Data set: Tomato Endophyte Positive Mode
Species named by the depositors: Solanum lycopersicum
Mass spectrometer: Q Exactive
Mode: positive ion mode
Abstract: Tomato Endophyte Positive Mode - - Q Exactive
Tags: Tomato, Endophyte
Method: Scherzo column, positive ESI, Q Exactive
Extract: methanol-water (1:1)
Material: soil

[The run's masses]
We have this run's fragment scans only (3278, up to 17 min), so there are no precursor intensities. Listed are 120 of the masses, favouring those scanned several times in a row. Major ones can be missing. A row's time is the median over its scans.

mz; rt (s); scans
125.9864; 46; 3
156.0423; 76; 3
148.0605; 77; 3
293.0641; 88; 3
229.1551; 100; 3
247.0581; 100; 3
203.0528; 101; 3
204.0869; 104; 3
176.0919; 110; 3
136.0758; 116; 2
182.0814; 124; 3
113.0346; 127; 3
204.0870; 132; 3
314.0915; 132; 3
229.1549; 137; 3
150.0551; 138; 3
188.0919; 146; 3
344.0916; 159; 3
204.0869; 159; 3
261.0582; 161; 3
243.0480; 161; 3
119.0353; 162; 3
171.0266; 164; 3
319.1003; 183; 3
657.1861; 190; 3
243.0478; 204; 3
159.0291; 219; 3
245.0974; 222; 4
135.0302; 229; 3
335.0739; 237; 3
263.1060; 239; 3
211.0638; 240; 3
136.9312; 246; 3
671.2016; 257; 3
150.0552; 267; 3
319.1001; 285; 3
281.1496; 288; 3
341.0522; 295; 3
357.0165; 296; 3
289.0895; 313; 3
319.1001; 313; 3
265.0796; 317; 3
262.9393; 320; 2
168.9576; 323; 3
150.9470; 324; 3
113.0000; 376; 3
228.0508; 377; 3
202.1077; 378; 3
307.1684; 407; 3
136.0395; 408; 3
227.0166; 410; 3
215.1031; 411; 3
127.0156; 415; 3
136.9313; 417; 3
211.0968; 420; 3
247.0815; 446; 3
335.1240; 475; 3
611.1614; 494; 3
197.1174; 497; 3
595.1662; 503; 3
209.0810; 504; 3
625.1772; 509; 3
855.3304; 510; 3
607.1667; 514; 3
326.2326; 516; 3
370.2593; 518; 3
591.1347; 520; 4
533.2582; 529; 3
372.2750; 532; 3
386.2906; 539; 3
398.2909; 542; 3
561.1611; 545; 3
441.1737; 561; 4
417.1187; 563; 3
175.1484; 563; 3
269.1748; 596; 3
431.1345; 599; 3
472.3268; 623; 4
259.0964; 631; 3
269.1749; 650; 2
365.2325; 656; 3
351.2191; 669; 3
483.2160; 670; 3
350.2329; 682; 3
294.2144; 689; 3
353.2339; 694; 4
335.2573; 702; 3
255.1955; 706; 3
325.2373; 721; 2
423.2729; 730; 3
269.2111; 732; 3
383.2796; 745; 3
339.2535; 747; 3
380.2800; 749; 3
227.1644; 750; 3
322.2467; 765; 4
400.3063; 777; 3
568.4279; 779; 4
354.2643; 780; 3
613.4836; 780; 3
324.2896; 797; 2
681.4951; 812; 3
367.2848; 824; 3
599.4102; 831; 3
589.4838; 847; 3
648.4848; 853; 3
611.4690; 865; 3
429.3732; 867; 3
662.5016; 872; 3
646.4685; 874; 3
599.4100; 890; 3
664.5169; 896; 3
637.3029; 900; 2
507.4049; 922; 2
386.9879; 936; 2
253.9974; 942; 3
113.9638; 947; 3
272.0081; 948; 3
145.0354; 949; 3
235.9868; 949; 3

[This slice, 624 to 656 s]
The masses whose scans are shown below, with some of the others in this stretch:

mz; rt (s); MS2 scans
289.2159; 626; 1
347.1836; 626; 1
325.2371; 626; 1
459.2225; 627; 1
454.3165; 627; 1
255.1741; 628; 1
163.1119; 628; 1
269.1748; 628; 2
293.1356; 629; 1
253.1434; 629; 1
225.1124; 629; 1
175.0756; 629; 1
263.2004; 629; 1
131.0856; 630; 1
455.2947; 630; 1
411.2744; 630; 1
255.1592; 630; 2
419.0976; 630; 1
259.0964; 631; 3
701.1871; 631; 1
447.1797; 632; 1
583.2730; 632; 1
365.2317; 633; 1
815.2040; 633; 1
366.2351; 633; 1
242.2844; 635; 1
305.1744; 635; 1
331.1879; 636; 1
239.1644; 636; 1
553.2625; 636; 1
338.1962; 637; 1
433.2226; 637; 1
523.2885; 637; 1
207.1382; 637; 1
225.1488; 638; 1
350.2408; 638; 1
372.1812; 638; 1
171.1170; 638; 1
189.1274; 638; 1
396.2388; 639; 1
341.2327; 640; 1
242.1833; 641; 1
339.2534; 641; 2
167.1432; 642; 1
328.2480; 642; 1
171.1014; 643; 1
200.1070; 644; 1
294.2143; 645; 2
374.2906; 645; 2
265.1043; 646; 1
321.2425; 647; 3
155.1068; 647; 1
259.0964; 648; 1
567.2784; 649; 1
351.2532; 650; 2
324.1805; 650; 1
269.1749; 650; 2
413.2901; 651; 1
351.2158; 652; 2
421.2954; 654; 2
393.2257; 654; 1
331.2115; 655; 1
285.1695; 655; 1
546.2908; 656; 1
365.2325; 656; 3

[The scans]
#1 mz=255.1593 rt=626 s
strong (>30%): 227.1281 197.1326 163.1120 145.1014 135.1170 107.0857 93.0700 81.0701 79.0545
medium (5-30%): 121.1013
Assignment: C14H23O4+; most likely C14H22O4 as [M+H]+. No structure assigned. Estimated probability 0.74.
Annotated peaks: 79.0545 C6H7+; 81.0701 C6H9+; 93.0700 C7H9+; 107.0857 C8H11+; 121.1013 C9H13+; 135.1170 C10H15+; 145.1014 C11H13+; 163.1120 C11H15O+ (C3H8O3 lost); 227.1281 C12H19O4+ (C2H4 lost)

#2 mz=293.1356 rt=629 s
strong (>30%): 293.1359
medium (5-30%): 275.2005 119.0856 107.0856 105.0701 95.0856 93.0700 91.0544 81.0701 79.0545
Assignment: By mass alone: 119.0856 C9H11+, 107.0856 C8H11+, 105.0701 C8H9+, 95.0856 C7H11+, 93.0700 C7H9+, 91.0544 C7H7+, 81.0701 C6H9+, 79.0545 C6H7+. Commonly read as 91.0544 (benzyl or tropylium), though other structures fit. Formula: undetermined. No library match.

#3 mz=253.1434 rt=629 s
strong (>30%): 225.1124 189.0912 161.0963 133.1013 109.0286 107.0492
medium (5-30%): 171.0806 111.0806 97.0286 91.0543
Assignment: C14H21O4+; most likely C14H20O4 as [M+H]+. No structure assigned. Estimated probability 0.79.
Candidates for C14H20O4 [M+H]+, with the chance of each: ethyl 7-(3,5-dioxocyclopenten-1-yl)heptanoate, CCOC(=O)CCCCCCC1=CC(=O)CC1=O, p=8%; CCOC(=O)CCCCCCC1C(=O)C=CC1=O (in silico), p=8%; something else, p=84%
Annotated peaks: 91.0543 C7H7+; 97.0286 C5H5O2+; 107.0492 C7H7O+; 109.0286 C6H5O2+; 111.0806 C7H11O+; 133.1013 C10H13+; 161.0963 C11H13O+ (C3H8O3 lost); 171.0806 C12H11O+; 189.0912 C12H13O2+; 225.1124 C12H17O4+ (C2H4 lost)

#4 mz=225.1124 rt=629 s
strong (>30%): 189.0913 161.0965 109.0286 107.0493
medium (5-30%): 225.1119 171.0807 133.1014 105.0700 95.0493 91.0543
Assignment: Composition C12H17O4+; not identified further. Estimated probability 1.00.
Annotated peaks: 91.0543 C7H7+; 95.0493 C6H7O+; 105.0700 C8H9+; 107.0493 C7H7O+; 109.0286 C6H5O2+; 133.1014 C10H13+ (C2H4O4 lost); 161.0965 C11H13O+ (CH2O2 + H2O lost); 171.0807 C12H11O+ (3 H2O lost); 189.0913 C12H13O2+ (2 H2O lost); 225.1119 C12H17O4+ precursor

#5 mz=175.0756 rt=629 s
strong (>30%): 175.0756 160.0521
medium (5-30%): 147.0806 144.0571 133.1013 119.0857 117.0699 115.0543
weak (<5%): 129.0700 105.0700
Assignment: Composition C11H11O2+; not identified further. Estimated probability 1.00.
Annotated peaks: 105.0700 C8H9+ (C3H2O2 lost); 115.0543 C9H7+ (C2H4O2 lost); 117.0699 C9H9+ (C2H2O2 lost); 119.0857 C9H11+ (C2O2 lost); 129.0700 C10H9+ (CH2O2 lost); 144.0571 C10H8O+•; 147.0806 C10H11O+ (CO lost); 160.0521 C10H8O2+•; 175.0756 C11H11O2+ precursor

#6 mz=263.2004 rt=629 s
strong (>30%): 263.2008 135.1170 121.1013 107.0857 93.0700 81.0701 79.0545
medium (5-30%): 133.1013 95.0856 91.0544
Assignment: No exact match. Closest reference: FA 18:3;O ([M+H-H2O]+ 277.2162), shifted by -14.0157 (-CH2). That gives C17H27O2+. The formula is firmer than the structure.
Annotated peaks: 79.0545 C6H7+; 81.0701 C6H9+; 91.0544 C7H7+; 93.0700 C7H9+; 95.0856 C7H11+; 107.0857 C8H11+; 121.1013 C9H13+; 133.1013 C10H13+; 135.1170 C10H15+; 263.2008 C17H27O2+ precursor

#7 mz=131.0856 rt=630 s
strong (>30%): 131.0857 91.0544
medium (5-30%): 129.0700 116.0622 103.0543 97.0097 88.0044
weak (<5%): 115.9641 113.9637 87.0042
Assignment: Tentative composition C10H11+. Estimated probability 0.70.
Annotated peaks: 91.0544 C7H7+ (C3H4 lost); 103.0543 C8H7+ (C2H4 lost); 116.0622 C9H8+•; 131.0857 C10H11+ precursor

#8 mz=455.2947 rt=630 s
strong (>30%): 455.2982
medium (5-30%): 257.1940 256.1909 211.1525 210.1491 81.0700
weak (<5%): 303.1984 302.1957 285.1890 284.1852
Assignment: By mass alone: 81.0700 C6H9+. Candidate ion formulas, none certain: C24H43N2O4S+, score 0.22. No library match.

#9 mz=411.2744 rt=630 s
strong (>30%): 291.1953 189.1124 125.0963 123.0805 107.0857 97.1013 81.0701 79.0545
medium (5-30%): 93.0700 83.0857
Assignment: Tentative composition C23H39O6+. Estimated probability 0.63.
Annotated peaks: 79.0545 C6H7+; 81.0701 C6H9+; 83.0857 C6H11+; 93.0700 C7H9+; 97.1013 C7H13+; 107.0857 C8H11+; 123.0805 C8H11O+; 125.0963 C8H13O+; 189.1124 C9H17O4+; 291.1953 C18H27O3+

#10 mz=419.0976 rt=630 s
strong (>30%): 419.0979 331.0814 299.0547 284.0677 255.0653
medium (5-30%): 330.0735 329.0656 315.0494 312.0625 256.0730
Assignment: Composition C20H19O10+; not identified further. Estimated probability 0.95.
Annotated peaks: 255.0653 C15H11O4+; 256.0730 C15H12O4+•; 284.0677 C16H12O5+•; 299.0547 C16H11O6+; 312.0625 C17H12O6+•; 315.0494 C16H11O7+; 329.0656 C17H13O7+ (C3H6O3 lost); 330.0735 C17H14O7+•; 331.0814 C17H15O7+ (C3H4O3 lost); 419.0979 C20H19O10+ precursor

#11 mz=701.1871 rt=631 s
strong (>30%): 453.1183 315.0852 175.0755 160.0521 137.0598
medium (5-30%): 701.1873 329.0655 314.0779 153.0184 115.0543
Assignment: C37H33O14+; most likely C37H32O14 as [M+H]+. No structure assigned. Estimated probability 0.81.
Annotated peaks: 115.0543 C9H7+; 137.0598 C8H9O2+; 153.0184 C7H5O4+; 160.0521 C10H8O2+•; 175.0755 C11H11O2+; 314.0779 C17H14O6+•; 329.0655 C17H13O7+; 453.1183 C24H21O9+; 701.1873 C37H33O14+ precursor

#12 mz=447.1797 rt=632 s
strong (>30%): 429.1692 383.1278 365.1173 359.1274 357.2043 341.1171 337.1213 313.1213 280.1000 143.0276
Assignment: Losses from the precursor: H2O to 429.1692. Candidate ion formulas, none certain: C19H31N2O8S+, score 0.39. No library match.

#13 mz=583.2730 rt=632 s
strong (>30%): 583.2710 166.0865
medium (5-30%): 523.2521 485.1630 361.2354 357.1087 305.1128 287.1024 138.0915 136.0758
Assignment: Losses from the precursor: C2H4O2 to 523.2521. By mass alone: 138.0915 C8H12NO+, 136.0758 C8H10NO+. Commonly read as 136.0758 (tyrosine immonium), though other structures fit. Formula: undetermined. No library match.

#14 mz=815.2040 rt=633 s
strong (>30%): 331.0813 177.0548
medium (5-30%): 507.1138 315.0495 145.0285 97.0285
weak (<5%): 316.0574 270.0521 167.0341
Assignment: [M+H]+ of C38H38O20; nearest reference COc1cc(-c2cc(=O)c3c(O)cc(OC4OC(C(=O)O)C(O)C(O)C4OC4OC(COC(=O)C=Cc5ccc(O)cc5)C(O)C(O)C4O)cc3o2)cc(OC)c1O, or a close isomer.
Annotated peaks: 177.0548 C10H9O3+; 315.0495 C16H11O7+; 331.0813 C17H15O7+; 507.1138 C23H23O13+

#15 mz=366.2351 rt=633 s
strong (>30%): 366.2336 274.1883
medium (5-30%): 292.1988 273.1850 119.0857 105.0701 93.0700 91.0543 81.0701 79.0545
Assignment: Tentative composition C21H33O5+. What was isolated is the M+1 isotope of that ion. Estimated probability 0.84.

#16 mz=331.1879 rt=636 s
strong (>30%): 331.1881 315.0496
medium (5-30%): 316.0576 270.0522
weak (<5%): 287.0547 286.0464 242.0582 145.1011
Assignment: Composition C18H28NaO4+; not identified further. A better scan would help confirm this.

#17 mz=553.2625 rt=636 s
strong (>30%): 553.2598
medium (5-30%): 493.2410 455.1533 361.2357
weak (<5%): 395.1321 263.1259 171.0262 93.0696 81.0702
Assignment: Composition C26H42NaO11+; not identified further. Estimated probability 0.90.
Annotated peaks: 81.0702 C6H9+; 93.0696 C7H9+; 171.0262 C5H8NaO5+; 263.1259 C13H20NaO4+; 361.2357 C20H34NaO4+; 395.1321 C17H24NaO9+; 455.1533 C19H28NaO11+ (C7H14 lost); 493.2410 C24H38NaO9+ (C2H4O2 lost); 553.2598 C26H42NaO11+ precursor

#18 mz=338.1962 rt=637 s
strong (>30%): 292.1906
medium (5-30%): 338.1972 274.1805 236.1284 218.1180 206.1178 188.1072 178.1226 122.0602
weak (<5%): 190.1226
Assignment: C18H28NO5+; most likely C18H27NO5 as [M+H]+. No structure assigned. Estimated probability 0.90.
Annotated peaks: 122.0602 C7H8NO+; 178.1226 C11H16NO+; 188.1072 C12H14NO+; 190.1226 C12H16NO+; 206.1178 C12H16NO2+; 218.1180 C13H16NO2+; 236.1284 C13H18NO3+; 274.1805 C17H24NO2+ (CH2O2 + H2O lost); 292.1906 C17H26NO3+ (CH2O2 lost); 338.1972 C18H28NO5+ precursor

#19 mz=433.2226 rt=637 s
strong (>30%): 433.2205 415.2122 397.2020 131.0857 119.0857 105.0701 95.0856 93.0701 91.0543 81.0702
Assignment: Composition C24H33O7+; not identified further. Estimated probability 1.00.
Annotated peaks: 81.0702 C6H9+; 91.0543 C7H7+; 93.0701 C7H9+; 95.0856 C7H11+; 105.0701 C8H9+; 119.0857 C9H11+; 131.0857 C10H11+; 397.2020 C24H29O5+ (2 H2O lost); 415.2122 C24H31O6+ (H2O lost); 433.2205 C24H33O7+ precursor

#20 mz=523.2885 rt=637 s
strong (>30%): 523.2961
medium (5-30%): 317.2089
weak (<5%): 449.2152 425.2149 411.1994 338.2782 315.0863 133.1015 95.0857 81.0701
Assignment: By mass alone: 133.1015 C10H13+, 95.0857 C7H11+, 81.0701 C6H9+. Candidate ion formulas, none certain: C26H44NaO9+, score 0.14. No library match.

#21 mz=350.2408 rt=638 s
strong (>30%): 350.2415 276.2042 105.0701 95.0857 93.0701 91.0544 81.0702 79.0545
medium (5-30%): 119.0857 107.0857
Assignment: A weak lead: MG 18:4;O, C21H34O5, [M+H-H2O]+. What was isolated is the M+1 isotope of that ion. Estimated probability 0.54.

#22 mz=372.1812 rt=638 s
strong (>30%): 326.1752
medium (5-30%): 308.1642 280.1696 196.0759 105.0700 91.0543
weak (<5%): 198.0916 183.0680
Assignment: C21H26NO5+; most likely C21H25NO5 as [M+H]+. No structure assigned. Estimated probability 0.84.
Annotated peaks: 91.0543 C7H7+; 105.0700 C8H9+; 196.0759 C13H10NO+; 198.0916 C13H12NO+; 280.1696 C19H22NO+ (C2H4O4 lost); 308.1642 C20H22NO2+ (CH2O2 + H2O lost); 326.1752 C20H24NO3+ (CH2O2 lost)

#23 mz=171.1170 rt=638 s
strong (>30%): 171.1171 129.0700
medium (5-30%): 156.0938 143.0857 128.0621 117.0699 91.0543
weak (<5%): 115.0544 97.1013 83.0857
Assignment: Composition C13H15+; not identified further. Estimated probability 0.99.
Annotated peaks: 83.0857 C6H11+ (C7H4 lost); 91.0543 C7H7+ (C6H8 lost); 115.0544 C9H7+ (C4H8 lost); 117.0699 C9H9+ (C4H6 lost); 128.0621 C10H8+•; 129.0700 C10H9+ (C3H6 lost); 143.0857 C11H11+ (C2H4 lost); 156.0938 C12H12+•; 171.1171 C13H15+ precursor

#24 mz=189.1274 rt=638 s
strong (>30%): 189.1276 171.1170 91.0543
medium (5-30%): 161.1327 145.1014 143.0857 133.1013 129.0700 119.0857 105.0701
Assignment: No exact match. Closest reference: Dihydrojasmonic Acid, CCCCCC1C(=O)CCC1CC(=O)O ([M+H-2H2O]+ 177.1274), shifted by +12.0000 (+C). Ion formula C13H17O+. The scaffold is a hypothesis.
Annotated peaks: 91.0543 C7H7+ (C6H10O lost); 105.0701 C8H9+ (C5H8O lost); 119.0857 C9H11+ (C4H6O lost); 129.0700 C10H9+ (C3H8O lost); 133.1013 C10H13+ (C3H4O lost); 143.0857 C11H11+ (C2H6O lost); 145.1014 C11H13+ (C2H4O lost); 161.1327 C12H17+ (CO lost); 171.1170 C13H15+ (H2O lost); 189.1276 C13H17O+ precursor

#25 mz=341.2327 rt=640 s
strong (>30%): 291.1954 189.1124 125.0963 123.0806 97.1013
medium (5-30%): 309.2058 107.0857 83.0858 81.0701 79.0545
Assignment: A weak lead: FA 18:3;O3 methyl ester, C19H32O5, [M+H]+. Estimated probability 0.57.
Annotated peaks: 79.0545 C6H7+; 81.0701 C6H9+; 83.0858 C6H11+; 97.1013 C7H13+; 107.0857 C8H11+; 123.0806 C8H11O+; 125.0963 C8H13O+; 189.1124 C9H17O4+; 291.1954 C18H27O3+; 309.2058 C18H29O4+ (CH4O lost)

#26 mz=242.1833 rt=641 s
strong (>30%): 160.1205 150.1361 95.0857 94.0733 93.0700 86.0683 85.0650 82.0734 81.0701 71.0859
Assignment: Composition C14H25O3+; not identified further. What was isolated is the M+1 isotope of that ion.

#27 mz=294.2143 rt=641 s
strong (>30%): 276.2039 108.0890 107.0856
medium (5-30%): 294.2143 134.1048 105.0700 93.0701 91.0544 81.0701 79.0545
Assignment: Composition C18H29O3+; not identified further. What was isolated is the M+1 isotope of that ion.

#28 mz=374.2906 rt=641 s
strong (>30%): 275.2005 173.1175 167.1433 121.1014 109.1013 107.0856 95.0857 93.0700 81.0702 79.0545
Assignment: C20H40NO5+; most likely C20H36O5 as [M+NH4]+. No structure assigned. Estimated probability 0.86.
Annotated peaks: 79.0545 C6H7+; 81.0702 C6H9+; 93.0700 C7H9+; 95.0857 C7H11+; 107.0856 C8H11+; 109.1013 C8H13+; 121.1014 C9H13+; 167.1433 C11H19O+; 173.1175 C9H17O3+; 275.2005 C18H27O2+

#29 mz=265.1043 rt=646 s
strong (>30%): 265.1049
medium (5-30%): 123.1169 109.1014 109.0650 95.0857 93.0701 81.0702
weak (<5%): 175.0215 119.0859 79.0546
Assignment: C12H18NaO5+; most likely C12H18O5 as [M+Na]+. No structure assigned. Estimated probability 0.76.
Annotated peaks: 79.0546 C6H7+; 81.0702 C6H9+; 93.0701 C7H9+; 95.0857 C7H11+; 109.0650 C7H9O+; 109.1014 C8H13+; 119.0859 C9H11+; 123.1169 C9H15+; 265.1049 C12H18NaO5+ precursor

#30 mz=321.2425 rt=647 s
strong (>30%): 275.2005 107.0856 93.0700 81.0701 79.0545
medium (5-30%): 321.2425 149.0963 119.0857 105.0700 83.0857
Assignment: A weak lead: FA 18:4;O ethyl ester, C20H32O3, [M+H]+. Estimated probability 0.69.
Annotated peaks: 79.0545 C6H7+; 81.0701 C6H9+; 83.0857 C6H11+; 93.0700 C7H9+; 105.0700 C8H9+; 107.0856 C8H11+; 119.0857 C9H11+; 149.0963 C10H13O+; 275.2005 C18H27O2+ (C2H6O lost); 321.2425 C20H33O3+ precursor

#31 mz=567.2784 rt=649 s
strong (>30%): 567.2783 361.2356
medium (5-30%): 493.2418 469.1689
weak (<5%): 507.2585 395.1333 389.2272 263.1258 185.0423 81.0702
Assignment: C27H44NaO11+; most likely C27H44O11 as [M+Na]+. No structure assigned. Estimated probability 0.71.
Annotated peaks: 81.0702 C6H9+; 185.0423 C6H10NaO5+; 263.1258 C13H20NaO4+; 361.2356 C20H34NaO4+; 395.1333 C17H24NaO9+; 469.1689 C20H30NaO11+ (C7H14 lost); 567.2783 C27H44NaO11+ precursor

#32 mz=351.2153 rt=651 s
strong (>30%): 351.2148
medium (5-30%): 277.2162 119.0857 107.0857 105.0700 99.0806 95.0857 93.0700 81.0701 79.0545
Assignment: Tentative composition C18H32NaO5+. Estimated probability 0.57.
Annotated peaks: 79.0545 C6H7+; 81.0701 C6H9+; 93.0700 C7H9+; 95.0857 C7H11+; 99.0806 C6H11O+; 105.0700 C8H9+; 107.0857 C8H11+; 119.0857 C9H11+; 277.2162 C18H29O2+; 351.2148 C18H32NaO5+ precursor

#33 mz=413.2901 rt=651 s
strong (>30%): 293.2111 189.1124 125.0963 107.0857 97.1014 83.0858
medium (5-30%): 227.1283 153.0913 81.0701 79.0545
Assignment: C23H41O6+; most likely C23H40O6 as [M+H]+. No structure assigned. Estimated probability 0.71.
Annotated peaks: 79.0545 C6H7+; 81.0701 C6H9+; 83.0858 C6H11+; 97.1014 C7H13+; 107.0857 C8H11+; 125.0963 C8H13O+; 153.0913 C9H13O2+; 189.1124 C9H17O4+; 227.1283 C12H19O4+; 293.2111 C18H29O3+

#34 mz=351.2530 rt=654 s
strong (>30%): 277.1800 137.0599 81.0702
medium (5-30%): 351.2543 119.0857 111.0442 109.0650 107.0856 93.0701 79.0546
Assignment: A weak lead: MG 18:4, C21H34O4, [M+H]+. Estimated probability 0.52.
Annotated peaks: 79.0546 C6H7+; 81.0702 C6H9+; 93.0701 C7H9+; 107.0856 C8H11+; 109.0650 C7H9O+; 111.0442 C6H7O2+; 119.0857 C9H11+; 137.0599 C8H9O2+; 277.1800 C17H25O3+ (C4H10O lost); 351.2543 C21H35O4+ precursor

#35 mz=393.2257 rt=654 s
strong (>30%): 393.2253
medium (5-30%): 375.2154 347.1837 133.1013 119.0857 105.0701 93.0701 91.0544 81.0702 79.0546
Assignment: C20H34NaO6+; most likely C20H34O6 as [M+Na]+. No structure assigned. Estimated probability 0.76.
Annotated peaks: 79.0546 C6H7+; 81.0702 C6H9+; 91.0544 C7H7+; 93.0701 C7H9+; 105.0701 C8H9+; 119.0857 C9H11+; 133.1013 C10H13+; 347.1837 C18H28NaO5+ (C2H6O lost); 375.2154 C20H32NaO5+ (H2O lost); 393.2253 C20H34NaO6+ precursor

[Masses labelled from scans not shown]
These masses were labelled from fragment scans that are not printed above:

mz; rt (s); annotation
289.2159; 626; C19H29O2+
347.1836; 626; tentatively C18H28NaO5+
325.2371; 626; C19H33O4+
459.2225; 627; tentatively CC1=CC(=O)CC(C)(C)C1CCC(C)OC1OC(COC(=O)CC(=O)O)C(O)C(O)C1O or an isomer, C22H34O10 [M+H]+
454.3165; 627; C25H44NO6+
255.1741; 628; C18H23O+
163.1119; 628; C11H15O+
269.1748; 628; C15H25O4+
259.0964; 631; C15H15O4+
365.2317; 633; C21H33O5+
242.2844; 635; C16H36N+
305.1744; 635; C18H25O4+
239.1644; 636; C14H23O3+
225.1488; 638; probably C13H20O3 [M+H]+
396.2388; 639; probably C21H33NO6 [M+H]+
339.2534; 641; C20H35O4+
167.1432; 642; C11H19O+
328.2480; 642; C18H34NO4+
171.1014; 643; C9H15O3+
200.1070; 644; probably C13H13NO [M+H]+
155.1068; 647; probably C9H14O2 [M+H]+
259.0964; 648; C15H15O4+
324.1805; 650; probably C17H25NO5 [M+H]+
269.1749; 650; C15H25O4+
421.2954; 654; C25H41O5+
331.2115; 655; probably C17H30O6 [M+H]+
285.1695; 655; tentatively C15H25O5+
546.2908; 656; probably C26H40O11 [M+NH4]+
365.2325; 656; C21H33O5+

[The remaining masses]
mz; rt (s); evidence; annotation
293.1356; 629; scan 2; not assigned
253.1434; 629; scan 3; probably C14H20O4 [M+H]+
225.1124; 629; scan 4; C12H17O4+
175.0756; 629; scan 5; C11H11O2+
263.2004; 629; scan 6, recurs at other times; C17H27O2+ (perhaps background, or a peak's tail)
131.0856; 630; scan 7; tentatively C10H11+
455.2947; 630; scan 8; not assigned
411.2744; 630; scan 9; tentatively C23H39O6+
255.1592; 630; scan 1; probably C14H22O4 [M+H]+
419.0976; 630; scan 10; C20H19O10+
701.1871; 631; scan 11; probably C37H32O14 [M+H]+
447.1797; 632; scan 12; not assigned
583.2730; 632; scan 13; not assigned
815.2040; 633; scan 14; tentatively COc1cc(-c2cc(=O)c3c(O)cc(OC4OC(C(=O)O)C(O)C(O)C4OC4OC(COC(=O)C=Cc5ccc(O)cc5)C(O)C(O)C4O)cc3o2)cc(OC)c1O or an isomer, C38H38O20 [M+H]+
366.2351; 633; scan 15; perhaps an isotope peak of C21H33O5+
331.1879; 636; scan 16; probably C18H28NaO4+
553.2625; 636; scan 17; C26H42NaO11+
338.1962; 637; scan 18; probably C18H27NO5 [M+H]+
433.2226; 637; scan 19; C24H33O7+
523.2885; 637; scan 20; not assigned
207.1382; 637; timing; probably [M+H-H2O]+ of the molecule that gives 225.1488 (C13H20O3)
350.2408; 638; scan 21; perhaps an isotope peak of C21H33O4+
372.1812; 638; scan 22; probably C21H25NO5 [M+H]+
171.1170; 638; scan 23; C13H15+
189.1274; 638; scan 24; C13H17O+
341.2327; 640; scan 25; tentatively FA 18:3;O3 methyl ester, C19H32O5 [M+H]+
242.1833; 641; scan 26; perhaps an isotope peak of C14H25O3+
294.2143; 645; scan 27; perhaps an isotope peak of C18H29O3+
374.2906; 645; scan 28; probably C20H36O5 [M+NH4]+
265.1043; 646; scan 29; probably C12H18O5 [M+Na]+
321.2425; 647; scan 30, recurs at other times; tentatively FA 18:4;O ethyl ester, C20H32O3 [M+H]+ (perhaps background, or a peak's tail)
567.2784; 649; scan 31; probably C27H44O11 [M+Na]+
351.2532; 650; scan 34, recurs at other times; tentatively MG 18:4, C21H34O4 [M+H]+ (perhaps background, or a peak's tail)
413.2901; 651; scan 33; probably C23H40O6 [M+H]+
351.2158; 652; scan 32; tentatively C18H32NaO5+
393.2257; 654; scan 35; probably C20H34O6 [M+Na]+

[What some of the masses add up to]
- At 638 s, 2 masses probably come from one molecule, C13H20O3: 225.1488 [M+H]+ and 207.1382 [M+H-H2O]+.